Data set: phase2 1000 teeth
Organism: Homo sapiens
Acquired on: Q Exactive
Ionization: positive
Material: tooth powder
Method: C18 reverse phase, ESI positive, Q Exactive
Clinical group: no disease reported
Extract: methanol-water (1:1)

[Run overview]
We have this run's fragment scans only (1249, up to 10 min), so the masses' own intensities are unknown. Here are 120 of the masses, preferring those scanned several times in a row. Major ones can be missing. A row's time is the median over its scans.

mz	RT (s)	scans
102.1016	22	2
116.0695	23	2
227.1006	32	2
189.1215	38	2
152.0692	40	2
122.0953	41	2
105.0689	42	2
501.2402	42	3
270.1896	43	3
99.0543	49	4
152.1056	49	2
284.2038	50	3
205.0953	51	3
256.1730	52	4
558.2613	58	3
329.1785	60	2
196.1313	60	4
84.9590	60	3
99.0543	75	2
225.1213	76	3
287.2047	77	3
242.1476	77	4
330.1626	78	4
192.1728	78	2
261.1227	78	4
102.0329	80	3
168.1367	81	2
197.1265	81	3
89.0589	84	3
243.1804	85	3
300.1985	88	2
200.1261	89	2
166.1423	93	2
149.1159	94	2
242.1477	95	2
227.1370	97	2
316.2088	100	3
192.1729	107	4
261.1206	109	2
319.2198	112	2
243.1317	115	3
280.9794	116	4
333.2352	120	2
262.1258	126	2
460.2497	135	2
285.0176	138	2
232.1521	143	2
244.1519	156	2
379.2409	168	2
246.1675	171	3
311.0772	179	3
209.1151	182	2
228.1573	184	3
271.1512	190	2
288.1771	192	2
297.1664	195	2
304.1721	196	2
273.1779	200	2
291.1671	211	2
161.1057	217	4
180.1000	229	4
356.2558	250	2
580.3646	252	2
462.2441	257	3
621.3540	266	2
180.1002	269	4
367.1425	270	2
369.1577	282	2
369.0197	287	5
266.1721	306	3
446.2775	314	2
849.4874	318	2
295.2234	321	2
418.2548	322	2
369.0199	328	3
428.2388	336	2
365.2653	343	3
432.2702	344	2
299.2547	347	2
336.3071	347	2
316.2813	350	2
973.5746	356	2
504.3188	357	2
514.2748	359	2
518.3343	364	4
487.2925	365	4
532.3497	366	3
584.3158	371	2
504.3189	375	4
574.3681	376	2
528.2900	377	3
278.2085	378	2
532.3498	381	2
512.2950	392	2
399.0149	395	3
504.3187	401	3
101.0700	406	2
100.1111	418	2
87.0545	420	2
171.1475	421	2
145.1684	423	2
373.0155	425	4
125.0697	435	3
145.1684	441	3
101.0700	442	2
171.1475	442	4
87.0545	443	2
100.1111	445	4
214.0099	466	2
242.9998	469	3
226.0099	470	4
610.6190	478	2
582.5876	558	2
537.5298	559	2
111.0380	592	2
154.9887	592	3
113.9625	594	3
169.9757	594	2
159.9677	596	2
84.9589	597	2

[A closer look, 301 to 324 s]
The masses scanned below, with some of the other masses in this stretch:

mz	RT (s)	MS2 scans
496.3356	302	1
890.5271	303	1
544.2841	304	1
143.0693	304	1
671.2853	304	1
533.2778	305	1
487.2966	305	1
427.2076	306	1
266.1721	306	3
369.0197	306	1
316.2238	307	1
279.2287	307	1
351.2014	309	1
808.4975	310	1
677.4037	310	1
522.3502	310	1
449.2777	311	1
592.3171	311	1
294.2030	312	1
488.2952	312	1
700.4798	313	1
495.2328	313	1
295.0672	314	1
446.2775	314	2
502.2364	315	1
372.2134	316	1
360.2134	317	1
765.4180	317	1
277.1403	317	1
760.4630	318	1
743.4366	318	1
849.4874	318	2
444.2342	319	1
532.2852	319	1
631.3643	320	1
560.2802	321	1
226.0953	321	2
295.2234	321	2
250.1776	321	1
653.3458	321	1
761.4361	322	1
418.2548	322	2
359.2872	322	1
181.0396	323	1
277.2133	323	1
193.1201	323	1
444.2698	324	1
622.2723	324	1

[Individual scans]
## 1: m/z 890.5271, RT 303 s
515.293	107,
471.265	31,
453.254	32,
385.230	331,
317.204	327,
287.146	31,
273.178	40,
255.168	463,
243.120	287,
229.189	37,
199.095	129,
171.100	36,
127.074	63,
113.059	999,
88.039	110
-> Small ions: 127.074 C7H11O2+, 113.059 C6H9O2+, 88.039 C3H6NO2+. Formula: undetermined. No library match.

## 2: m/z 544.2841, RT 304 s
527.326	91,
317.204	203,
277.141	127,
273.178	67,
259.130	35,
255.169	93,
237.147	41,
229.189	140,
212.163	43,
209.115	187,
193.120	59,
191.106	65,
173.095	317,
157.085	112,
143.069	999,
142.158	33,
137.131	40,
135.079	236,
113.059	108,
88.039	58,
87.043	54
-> Likely formula C30H38O8 ([M+NH4]+, ion C30H42NO8+). Class: Benzene and substituted derivatives. This scan alone may not settle the call.
Ranked candidates for C30H38O8 [M+NH4]+:
  C=C(C)C(=O)OCC(O)COc1ccc(C(C)(C)c2ccc(OCC(O)COC(=O)C(=C)CC)cc2)cc1 (in silico), p=10%
  other, p=90%
Peak formulas, by exact mass:
  87.043 C4H7O2+
  113.059 C6H9O2+
  135.079 C9H11O+
  143.069 C7H11O3+
  157.085 C8H13O3+
  173.095 C12H13O+
  191.106 C12H15O2+
  193.120 C12H17O2+
  209.115 C12H17O3+
  212.163 C12H22NO2+
  237.147 C14H21O3+
  277.141 C16H21O4+

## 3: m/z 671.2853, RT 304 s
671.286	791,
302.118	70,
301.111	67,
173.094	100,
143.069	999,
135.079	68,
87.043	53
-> Ranked ion formulas (unconfirmed): C32H47O15+ 0.84. Top candidate: [M+H]+ of C32H46O15. Under C32H47O15+: fragment formulas: 301.111 C10H21O10+, 173.094 C12H13O+, 143.069 C7H11O3+, 135.079 C9H11O+, 87.043 C4H7O2+. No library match.

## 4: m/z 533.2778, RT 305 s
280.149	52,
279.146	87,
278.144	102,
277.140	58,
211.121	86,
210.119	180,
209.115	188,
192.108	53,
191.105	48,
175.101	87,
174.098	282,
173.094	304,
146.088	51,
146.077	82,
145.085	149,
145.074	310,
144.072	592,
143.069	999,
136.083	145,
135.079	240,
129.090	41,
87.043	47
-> Small ions: 145.085 C7H13O3+, 143.069 C7H11O3+, 135.079 C9H11O+. Formula: undetermined. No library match.

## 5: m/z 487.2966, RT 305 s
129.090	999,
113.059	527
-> Likely formula C24H42N2O8 ([M+H]+, ion C24H43N2O8+). Class: Carboxylic acids and derivatives.
Ranked candidates for C24H42N2O8 [M+H]+:
  C=C(C)C(=O)OCCOC(=O)NCC(C)(C)CC(C)CCNC(=O)OCCOC(=O)C(C)(C)C, p=14%
  C=C(C)C(=O)OCCOC(=O)NCCC(C)CC(C)(C)CNC(=O)OCCOC(=O)C(C)(C)C, p=7%
  C=C(C)C(=O)OCCOC(=O)NCC(C)CC(C)(C)CCNC(=O)OCCOC(=O)C(C)(C)C, p=6%
  C=C(C)C(=O)OCCOC(=O)NCCC(C)(C)CC(C)CNC(=O)OCCOC(=O)C(C)(C)C, p=6%
  other, p=67%
Peak formulas, by exact mass:
  113.059 C6H9O2+
  129.090 C7H13O2+

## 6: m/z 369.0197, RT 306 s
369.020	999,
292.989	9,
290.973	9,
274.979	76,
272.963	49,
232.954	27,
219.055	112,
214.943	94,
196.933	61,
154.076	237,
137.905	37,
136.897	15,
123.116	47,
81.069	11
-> Likely inorganic or metal-containing ion. This scan alone may not settle the call.

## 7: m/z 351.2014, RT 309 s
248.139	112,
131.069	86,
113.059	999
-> Small ions: 131.069 C6H11O3+, 113.059 C6H9O2+. Formula: undetermined. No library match.

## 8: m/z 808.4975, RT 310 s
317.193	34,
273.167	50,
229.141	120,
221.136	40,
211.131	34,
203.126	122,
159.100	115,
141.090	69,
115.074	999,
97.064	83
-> Ion formula probably C40H74NO15+.
Ranked candidates for C40H70O15 [M+NH4]+:
  Kujimycin A, COC1CC(C)OC(OC2C(C)CC(C)(O)C(=O)C(C)C(OC(C)=O)C(C)C(C(C)C(C)O)OC(=O)C(C)C(OC3CC(C)(OC)C(O)C(C)O3)C2C)C1O, p=34%
  other, p=66%
Peak formulas, by exact mass:
  97.064 C6H9O+
  115.074 C6H11O2+
  141.090 C8H13O2+
  159.100 C8H15O3+
  203.126 C10H19O4+
  221.136 C10H21O5+
  229.141 C12H21O4+
  273.167 C14H25O5+

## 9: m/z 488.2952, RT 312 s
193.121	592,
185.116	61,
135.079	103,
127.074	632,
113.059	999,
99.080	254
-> Likely formula C28H38O6 ([M+NH4]+, ion C28H42NO6+). Class: Benzene and substituted derivatives.
Peak formulas, by exact mass:
  99.080 C6H11O+
  113.059 C6H9O2+
  127.074 C7H11O2+
  135.079 C9H11O+
  185.116 C10H17O3+
  193.121 C12H17O2+

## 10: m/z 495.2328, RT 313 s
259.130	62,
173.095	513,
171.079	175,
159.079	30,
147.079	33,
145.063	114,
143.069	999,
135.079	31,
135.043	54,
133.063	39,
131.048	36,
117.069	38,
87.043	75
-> The ion is C29H35O7+. Class: Benzene and substituted derivatives.
Peak formulas, by exact mass:
  87.043 C4H7O2+
  135.043 C8H7O2+
  143.069 C7H11O3+
  145.063 C10H9O+
  171.079 C12H11O+
  173.095 C12H13O+
  259.130 C16H19O3+

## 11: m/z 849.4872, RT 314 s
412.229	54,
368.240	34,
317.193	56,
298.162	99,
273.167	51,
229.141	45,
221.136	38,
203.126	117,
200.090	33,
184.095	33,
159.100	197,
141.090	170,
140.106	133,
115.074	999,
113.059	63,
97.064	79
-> Small ions: 159.100 C8H15O3+, 141.090 C8H13O2+, 140.106 C8H14NO+, 115.074 C6H11O2+, 113.059 C6H9O2+, 97.064 C6H9O+. Formula: undetermined. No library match.

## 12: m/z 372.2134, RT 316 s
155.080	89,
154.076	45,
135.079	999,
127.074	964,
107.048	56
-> Ion formula probably C22H30NO4+.
Peak formulas, by exact mass:
  107.048 C7H7O+
  127.074 C7H11O2+
  135.079 C9H11O+

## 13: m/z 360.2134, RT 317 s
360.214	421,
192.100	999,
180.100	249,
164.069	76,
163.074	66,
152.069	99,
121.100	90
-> The ion is C21H30NO4+.
Peak formulas, by exact mass:
  121.100 C9H13+
  152.069 C8H10NO2+
  163.074 C10H11O2+ (loss of C11H19NO2)
  164.069 C9H10NO2+ (loss of C12H20O2)
  180.100 C10H14NO2+ (loss of C11H16O2)
  192.100 C11H14NO2+ (loss of C10H16O2)
  360.214 C21H30NO4+ precursor

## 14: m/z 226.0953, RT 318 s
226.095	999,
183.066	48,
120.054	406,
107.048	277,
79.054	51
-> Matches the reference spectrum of Drometrizole. Formula C13H11N3O, ion [M+H]+, structure Oc1ccc(C)cc1-n1nc2ccccc2n1.
Peak formulas, by exact mass:
  79.054 C6H7+ (loss of C7H5N3O)
  107.048 C7H7O+ (piece *c1cc(C)ccc1O)
  120.054 C6H6N3+ (piece *n1nc2ccccc2n1)
  183.066 C12H9NO+•
  226.095 C13H12N3O+ precursor

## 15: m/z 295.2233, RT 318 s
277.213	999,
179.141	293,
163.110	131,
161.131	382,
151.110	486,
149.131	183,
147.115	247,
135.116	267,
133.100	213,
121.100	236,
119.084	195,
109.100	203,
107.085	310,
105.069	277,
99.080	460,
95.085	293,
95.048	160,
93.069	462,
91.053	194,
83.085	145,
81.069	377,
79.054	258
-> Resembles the [M+H-2H2O]+ spectrum of FA 18:2;O3 (m/z 293.2111); the precursor differs by +H2. Ion formula C18H31O3+. Reads as two more hydrogens (a reduced form). The formula is firmer than the structure.
Peak formulas, by exact mass:
  79.054 C6H7+
  81.069 C6H9+
  83.085 C6H11+
  91.053 C7H7+
  93.069 C7H9+
  95.048 C6H7O+
  95.085 C7H11+
  99.080 C6H11O+ (loss of C12H20O2)
  105.069 C8H9+ (loss of C10H22O3)
  107.085 C8H11+ (loss of C10H20O3)
  109.100 C8H13+ (loss of C10H18O3)
  119.084 C9H11+ (loss of C9H20O3)
  121.100 C9H13+ (loss of C9H18O3)
  133.100 C10H13+ (loss of C8H18O3)
  135.116 C10H15+ (loss of C8H16O3)
  147.115 C11H15+ (loss of C7H16O3)
  149.131 C11H17+ (loss of C7H14O3)
  151.110 C10H15O+ (loss of C8H16O2)
  161.131 C12H17+ (loss of C6H14O3)
  163.110 C11H15O+ (loss of C7H16O2)
  277.213 C18H29O2+ (loss of H2O)

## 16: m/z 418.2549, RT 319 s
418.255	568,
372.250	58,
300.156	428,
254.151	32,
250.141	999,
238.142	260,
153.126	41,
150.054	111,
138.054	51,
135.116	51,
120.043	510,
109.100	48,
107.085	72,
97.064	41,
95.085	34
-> Likely formula C24H35NO5 ([M+H]+, ion C24H36NO5+).
Peak formulas, by exact mass:
  97.064 C6H9O+
  107.085 C8H11+
  109.100 C8H13+
  120.043 C7H6NO+
  135.116 C10H15+
  138.054 C7H8NO2+
  150.054 C8H8NO2+
  153.126 C10H17O+
  238.142 C13H20NO3+ (loss of C11H16O2)
  250.141 C14H20NO3+ (loss of C10H16O2)
  300.156 C18H22NO3+ (loss of C6H14O2)
  372.250 C23H34NO3+ (loss of CH2O2)
  418.255 C24H36NO5+ precursor

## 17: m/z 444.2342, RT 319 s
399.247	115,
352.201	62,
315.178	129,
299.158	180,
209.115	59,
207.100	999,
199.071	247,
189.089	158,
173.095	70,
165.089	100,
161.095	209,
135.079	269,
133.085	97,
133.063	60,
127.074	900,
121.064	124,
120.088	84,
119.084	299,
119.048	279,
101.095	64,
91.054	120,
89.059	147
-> Likely formula C25H30O6 ([M+NH4]+, ion C25H34NO6+). Class: Benzene and substituted derivatives.
Peak formulas, by exact mass:
  91.054 C7H7+
  101.095 C6H13O+
  119.048 C8H7O+
  119.084 C9H11+
  121.064 C8H9O+
  127.074 C7H11O2+
  133.063 C9H9O+
  135.079 C9H11O+
  161.095 C11H13O+
  165.089 C10H13O2+
  173.095 C12H13O+
  189.089 C12H13O2+
  207.100 C12H15O3+
  209.115 C12H17O3+
  315.178 C16H27O6+ (loss of C9H7N)

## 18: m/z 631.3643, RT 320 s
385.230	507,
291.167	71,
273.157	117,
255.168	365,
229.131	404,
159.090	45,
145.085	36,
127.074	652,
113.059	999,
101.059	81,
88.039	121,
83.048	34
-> Small ions: 127.074 C7H11O2+, 113.059 C6H9O2+, 101.059 C5H9O2+, 88.039 C3H6NO2+. Ranked ion formulas (unconfirmed): C33H51N4O8+ 0.12. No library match.

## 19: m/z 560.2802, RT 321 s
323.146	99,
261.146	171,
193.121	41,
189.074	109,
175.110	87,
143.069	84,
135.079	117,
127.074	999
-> Ion formula probably C30H42NO9+. Class: Benzene and substituted derivatives.
Peak formulas, by exact mass:
  127.074 C7H11O2+
  135.079 C9H11O+
  143.069 C7H11O3+
  175.110 C12H15O+
  189.074 C8H13O5+
  193.121 C12H17O2+
  261.146 C16H21O3+
  323.146 C17H23O6+

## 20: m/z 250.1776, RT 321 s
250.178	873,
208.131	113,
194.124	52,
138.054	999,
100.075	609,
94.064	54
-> Likely formula C15H23NO2 ([M+H]+, ion C15H24NO2+). Class: Benzene and substituted derivatives.
Peak formulas, by exact mass:
  94.064 C6H8N+ (loss of C9H16O2)
  100.075 C5H10NO+ (loss of C10H14O)
  138.054 C7H8NO2+ (loss of C8H16)
  208.131 C12H18NO2+ (loss of C3H6)
  250.178 C15H24NO2+ precursor

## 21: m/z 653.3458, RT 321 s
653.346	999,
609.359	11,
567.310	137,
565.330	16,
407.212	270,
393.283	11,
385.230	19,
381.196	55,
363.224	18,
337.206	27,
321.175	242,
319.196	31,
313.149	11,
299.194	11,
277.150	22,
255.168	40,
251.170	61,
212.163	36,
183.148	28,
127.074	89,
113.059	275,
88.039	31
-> Small ions: 127.074 C7H11O2+, 113.059 C6H9O2+, 88.039 C3H6NO2+. Formula: undetermined. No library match.

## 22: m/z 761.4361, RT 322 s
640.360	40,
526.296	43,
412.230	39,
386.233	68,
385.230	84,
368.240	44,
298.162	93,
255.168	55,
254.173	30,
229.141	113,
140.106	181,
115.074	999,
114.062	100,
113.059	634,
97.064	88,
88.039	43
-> Small ions: 140.106 C8H14NO+, 115.074 C6H11O2+, 113.059 C6H9O2+, 97.064 C6H9O+. Formula: undetermined. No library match.

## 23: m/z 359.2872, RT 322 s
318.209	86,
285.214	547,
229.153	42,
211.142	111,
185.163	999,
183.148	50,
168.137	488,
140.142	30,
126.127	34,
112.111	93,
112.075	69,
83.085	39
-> Likely formula C19H38N2O4 ([M+H]+, ion C19H39N2O4+).
Ranked candidates for C19H38N2O4 [M+H]+:
  butyl N-[9-(butoxycarbonylamino)nonyl]carbamate, CCCCOC(=O)NCCCCCCCCCNC(=O)OCCCC, p=24%
  other, p=76%
Peak formulas, by exact mass:
  112.075 C6H10NO+
  112.111 C7H14N+
  168.137 C10H18NO+ (loss of C9H21NO3)
  183.148 C10H19N2O+ (loss of C9H20O3)
  185.163 C10H21N2O+ (loss of C9H18O3)
  229.153 C11H21N2O3+ (loss of C8H18O)
  285.214 C15H29N2O3+ (loss of C4H10O)

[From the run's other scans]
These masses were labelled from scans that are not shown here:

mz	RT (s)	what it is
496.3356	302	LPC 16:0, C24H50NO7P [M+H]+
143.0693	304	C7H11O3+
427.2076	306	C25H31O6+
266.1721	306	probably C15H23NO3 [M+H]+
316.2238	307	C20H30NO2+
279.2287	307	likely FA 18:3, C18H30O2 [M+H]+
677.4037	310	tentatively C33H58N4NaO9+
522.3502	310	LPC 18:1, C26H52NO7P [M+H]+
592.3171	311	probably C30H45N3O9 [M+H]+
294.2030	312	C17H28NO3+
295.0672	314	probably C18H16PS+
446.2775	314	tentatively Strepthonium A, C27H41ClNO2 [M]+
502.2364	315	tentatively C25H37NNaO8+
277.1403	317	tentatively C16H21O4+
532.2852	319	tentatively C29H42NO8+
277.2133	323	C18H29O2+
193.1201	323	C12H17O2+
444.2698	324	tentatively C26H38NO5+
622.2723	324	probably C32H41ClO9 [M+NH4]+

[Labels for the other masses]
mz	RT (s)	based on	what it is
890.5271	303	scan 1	unlabelled
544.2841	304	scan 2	probably C30H38O8 [M+NH4]+
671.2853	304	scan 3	unlabelled
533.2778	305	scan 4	unlabelled
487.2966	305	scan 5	probably C24H42N2O8 [M+H]+
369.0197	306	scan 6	probably an inorganic or metal-containing ion
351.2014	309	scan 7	unlabelled
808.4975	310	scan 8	tentatively C40H74NO15+
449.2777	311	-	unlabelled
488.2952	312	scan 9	probably C28H38O6 [M+NH4]+
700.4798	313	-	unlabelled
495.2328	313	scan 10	C29H35O7+
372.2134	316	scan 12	tentatively C22H30NO4+
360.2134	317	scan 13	C21H30NO4+
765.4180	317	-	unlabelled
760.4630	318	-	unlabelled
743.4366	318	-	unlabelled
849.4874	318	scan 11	unlabelled
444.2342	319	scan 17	probably C25H30O6 [M+NH4]+
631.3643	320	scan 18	unlabelled
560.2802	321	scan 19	tentatively C30H42NO9+
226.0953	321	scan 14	putatively Drometrizole, C13H11N3O [M+H]+, usually a lab contaminant
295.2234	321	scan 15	C18H31O3+
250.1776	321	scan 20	probably C15H23NO2 [M+H]+
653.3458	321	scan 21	unlabelled
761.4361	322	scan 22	unlabelled
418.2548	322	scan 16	probably C24H35NO5 [M+H]+
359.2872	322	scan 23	probably C19H38N2O4 [M+H]+
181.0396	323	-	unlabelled